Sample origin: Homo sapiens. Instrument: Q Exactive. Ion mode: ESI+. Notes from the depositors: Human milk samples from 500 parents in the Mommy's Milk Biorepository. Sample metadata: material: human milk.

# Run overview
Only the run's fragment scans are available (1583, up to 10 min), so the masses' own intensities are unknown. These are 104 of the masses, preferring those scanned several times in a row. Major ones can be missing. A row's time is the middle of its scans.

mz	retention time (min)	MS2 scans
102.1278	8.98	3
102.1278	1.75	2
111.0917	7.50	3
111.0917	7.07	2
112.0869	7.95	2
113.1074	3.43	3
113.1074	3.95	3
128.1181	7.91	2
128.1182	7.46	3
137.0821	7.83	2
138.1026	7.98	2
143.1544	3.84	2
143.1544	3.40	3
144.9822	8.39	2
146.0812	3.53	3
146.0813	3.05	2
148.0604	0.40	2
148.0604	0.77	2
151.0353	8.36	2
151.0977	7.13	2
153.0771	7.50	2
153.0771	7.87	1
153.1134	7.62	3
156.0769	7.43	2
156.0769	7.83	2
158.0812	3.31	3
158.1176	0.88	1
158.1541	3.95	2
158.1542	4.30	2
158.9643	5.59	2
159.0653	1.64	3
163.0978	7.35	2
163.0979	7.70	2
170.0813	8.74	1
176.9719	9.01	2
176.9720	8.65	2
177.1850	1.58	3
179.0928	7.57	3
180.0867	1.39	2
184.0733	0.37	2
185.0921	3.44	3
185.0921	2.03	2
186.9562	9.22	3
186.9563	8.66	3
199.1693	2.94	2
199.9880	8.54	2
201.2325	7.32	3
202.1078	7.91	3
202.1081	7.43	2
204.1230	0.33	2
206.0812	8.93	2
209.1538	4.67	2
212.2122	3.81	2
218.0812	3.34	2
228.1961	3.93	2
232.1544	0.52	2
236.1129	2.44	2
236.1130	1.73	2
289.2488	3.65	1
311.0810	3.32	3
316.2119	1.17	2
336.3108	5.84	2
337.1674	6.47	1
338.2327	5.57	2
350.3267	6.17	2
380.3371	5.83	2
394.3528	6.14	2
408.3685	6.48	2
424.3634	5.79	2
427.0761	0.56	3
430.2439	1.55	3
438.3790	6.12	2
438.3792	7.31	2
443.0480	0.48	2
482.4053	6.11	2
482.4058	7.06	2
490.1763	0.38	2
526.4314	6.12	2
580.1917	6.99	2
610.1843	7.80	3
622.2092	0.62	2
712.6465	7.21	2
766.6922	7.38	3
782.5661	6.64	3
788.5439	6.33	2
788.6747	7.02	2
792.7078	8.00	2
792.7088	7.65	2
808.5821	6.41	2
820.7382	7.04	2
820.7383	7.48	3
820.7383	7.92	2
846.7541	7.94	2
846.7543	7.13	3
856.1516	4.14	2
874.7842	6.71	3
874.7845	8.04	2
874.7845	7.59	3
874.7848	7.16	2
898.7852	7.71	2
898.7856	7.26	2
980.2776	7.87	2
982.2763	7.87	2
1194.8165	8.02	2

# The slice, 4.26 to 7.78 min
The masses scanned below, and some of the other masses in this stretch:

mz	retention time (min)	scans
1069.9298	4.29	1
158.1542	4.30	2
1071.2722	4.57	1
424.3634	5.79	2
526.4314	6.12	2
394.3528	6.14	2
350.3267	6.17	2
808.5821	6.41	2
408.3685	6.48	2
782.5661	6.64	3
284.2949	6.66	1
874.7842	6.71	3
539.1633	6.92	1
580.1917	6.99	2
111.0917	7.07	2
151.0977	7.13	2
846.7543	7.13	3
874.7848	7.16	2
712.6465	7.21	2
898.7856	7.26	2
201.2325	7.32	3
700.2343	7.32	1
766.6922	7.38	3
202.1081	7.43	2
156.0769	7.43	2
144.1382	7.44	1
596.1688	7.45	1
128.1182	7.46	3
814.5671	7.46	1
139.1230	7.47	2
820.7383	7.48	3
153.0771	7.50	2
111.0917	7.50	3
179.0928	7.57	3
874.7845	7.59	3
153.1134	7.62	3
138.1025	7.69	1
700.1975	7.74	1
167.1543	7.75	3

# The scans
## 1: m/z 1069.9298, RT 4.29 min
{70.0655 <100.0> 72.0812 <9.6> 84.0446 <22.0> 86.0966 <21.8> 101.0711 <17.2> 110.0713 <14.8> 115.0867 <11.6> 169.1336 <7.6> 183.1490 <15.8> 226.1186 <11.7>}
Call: Small ions: 169.1336 C9H17N2O+, 115.0867 C5H11N2O+, 110.0713 C5H8N3+, 101.0711 C4H9N2O+, 86.0966 C5H12N+, 84.0446 C4H6NO+, 72.0812 C4H10N+, 70.0655 C4H8N+.

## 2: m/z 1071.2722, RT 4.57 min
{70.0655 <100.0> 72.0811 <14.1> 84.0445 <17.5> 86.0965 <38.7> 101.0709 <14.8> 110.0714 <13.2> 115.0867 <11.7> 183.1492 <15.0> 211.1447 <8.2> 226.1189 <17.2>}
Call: Small ions: 115.0867 C5H11N2O+, 110.0714 C5H8N3+, 101.0709 C4H9N2O+, 86.0965 C5H12N+, 84.0445 C4H6NO+, 72.0811 C4H10N+, 70.0655 C4H8N+.

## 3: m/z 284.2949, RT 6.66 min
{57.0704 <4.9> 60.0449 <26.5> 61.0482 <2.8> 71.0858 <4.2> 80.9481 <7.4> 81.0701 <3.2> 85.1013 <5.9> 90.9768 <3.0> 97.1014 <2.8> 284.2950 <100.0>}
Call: C18H38NO+; most likely C18H37NO as [M+H]+. No structure assigned.
Peak assignments: 284.2950 C18H38NO+ (precursor) | 97.1014 C7H13+ | 85.1013 C6H13+ | 81.0701 C6H9+ | 71.0858 C5H11+ | 60.0449 C2H6NO+ | 57.0704 C4H9+

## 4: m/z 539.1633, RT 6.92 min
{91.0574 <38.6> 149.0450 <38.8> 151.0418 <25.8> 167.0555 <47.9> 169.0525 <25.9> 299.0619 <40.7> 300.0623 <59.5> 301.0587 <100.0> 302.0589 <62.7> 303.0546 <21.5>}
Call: Small ions: 149.0450 C5H9O5+.

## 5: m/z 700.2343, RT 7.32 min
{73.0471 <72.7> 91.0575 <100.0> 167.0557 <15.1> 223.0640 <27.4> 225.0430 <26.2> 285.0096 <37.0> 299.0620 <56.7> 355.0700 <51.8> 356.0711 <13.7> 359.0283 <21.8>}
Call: Reads as siloxane background ion.

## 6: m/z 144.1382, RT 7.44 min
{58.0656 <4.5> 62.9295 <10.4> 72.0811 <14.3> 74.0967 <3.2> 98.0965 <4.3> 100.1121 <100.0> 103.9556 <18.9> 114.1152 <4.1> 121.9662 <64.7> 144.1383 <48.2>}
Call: C8H18NO+; most likely C8H17NO as [M+H]+. No structure assigned.
Peak assignments: 144.1383 C8H18NO+ (precursor) | 100.1121 C6H14N+ (C2H4O lost) | 98.0965 C6H12N+ (C2H6O lost) | 72.0811 C4H10N+ (C4H8O lost) | 58.0656 C3H8N+ (C5H10O lost)

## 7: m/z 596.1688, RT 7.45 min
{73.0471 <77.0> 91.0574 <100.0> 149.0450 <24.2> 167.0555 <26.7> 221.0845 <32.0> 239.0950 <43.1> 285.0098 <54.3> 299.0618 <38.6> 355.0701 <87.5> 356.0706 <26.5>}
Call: Reads as siloxane background ion.

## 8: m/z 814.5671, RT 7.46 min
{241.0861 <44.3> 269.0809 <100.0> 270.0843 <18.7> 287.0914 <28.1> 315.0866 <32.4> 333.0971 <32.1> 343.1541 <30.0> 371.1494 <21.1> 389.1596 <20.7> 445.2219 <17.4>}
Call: No confident match or formula.

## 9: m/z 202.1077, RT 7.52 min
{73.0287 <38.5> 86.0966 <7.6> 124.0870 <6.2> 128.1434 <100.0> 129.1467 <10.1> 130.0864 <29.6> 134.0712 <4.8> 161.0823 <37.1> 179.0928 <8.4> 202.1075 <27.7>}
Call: Composition C9H16NO4+; not identified further. A better scan would help confirm this.

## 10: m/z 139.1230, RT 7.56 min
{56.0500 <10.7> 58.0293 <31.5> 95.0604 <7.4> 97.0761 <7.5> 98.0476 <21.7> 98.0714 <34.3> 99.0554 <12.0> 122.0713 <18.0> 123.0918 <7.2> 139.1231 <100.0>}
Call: Ion formula probably C8H15N2+. The call may need more than this one scan.

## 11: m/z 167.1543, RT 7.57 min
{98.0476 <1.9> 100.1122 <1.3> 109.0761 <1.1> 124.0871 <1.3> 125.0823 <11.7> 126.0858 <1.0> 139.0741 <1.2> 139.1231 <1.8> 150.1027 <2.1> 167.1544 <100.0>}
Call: Ion formula probably C10H19N2+. This ion alone may not settle the call.

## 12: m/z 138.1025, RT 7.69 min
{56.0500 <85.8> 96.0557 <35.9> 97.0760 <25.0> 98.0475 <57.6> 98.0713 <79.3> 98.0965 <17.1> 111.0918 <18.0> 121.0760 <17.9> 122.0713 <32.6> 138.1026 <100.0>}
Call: C7H12N3+; most likely C7H11N3 as [M+H]+. No structure assigned.
Peak assignments: 138.1026 C7H12N3+ (precursor) | 122.0713 C6H8N3+ (CH4 lost) | 121.0760 C7H9N2+ (NH3 lost) | 111.0918 C6H11N2+ (HCN lost) | 98.0965 C6H12N+ (CN2 lost) | 98.0713 C4H8N3+ (C3H4 lost) | 97.0760 C5H9N2+ (C2H3N lost) | 96.0557 C4H6N3+ (C3H6 lost) | 56.0500 C3H6N+ (C4H6N2 lost)

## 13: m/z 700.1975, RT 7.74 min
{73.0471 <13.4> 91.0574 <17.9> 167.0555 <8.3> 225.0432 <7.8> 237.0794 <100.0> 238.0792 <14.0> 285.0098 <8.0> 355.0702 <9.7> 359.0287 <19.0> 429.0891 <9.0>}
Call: Reads as siloxane background ion.

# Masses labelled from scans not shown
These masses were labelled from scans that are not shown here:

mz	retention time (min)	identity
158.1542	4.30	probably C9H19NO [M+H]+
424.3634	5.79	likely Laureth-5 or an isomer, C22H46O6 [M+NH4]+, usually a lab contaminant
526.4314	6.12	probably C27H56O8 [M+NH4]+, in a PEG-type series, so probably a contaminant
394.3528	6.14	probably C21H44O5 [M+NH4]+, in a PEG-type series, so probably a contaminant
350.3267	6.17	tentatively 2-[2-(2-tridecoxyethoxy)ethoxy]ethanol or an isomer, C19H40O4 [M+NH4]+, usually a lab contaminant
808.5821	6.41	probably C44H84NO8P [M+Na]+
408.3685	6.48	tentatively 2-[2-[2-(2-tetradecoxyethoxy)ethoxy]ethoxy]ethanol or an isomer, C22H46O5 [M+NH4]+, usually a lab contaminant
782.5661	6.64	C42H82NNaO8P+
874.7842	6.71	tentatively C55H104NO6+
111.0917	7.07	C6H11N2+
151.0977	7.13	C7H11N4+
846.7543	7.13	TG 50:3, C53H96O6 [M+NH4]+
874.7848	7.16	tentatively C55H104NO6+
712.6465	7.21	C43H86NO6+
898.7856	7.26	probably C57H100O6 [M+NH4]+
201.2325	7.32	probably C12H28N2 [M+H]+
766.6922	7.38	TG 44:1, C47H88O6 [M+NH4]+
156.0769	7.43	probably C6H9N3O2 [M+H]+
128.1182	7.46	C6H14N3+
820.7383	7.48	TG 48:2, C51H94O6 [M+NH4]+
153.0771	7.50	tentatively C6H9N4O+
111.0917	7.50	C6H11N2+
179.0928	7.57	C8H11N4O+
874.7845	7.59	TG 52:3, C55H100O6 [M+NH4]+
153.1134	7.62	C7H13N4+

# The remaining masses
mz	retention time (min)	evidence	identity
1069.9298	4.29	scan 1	unknown
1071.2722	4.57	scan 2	unknown
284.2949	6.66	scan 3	probably C18H37NO [M+H]+
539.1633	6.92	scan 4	unknown
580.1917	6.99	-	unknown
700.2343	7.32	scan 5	probably a siloxane background ion
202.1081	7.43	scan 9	probably C9H16NO4+
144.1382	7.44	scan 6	probably C8H17NO [M+H]+
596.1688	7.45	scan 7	probably a siloxane background ion
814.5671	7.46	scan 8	unknown
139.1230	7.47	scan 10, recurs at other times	tentatively C8H15N2+ (perhaps background, or a peak's tail)
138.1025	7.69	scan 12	probably C7H11N3 [M+H]+
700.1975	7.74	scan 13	probably a siloxane background ion
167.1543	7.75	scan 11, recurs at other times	tentatively C10H19N2+ (perhaps background, or a peak's tail)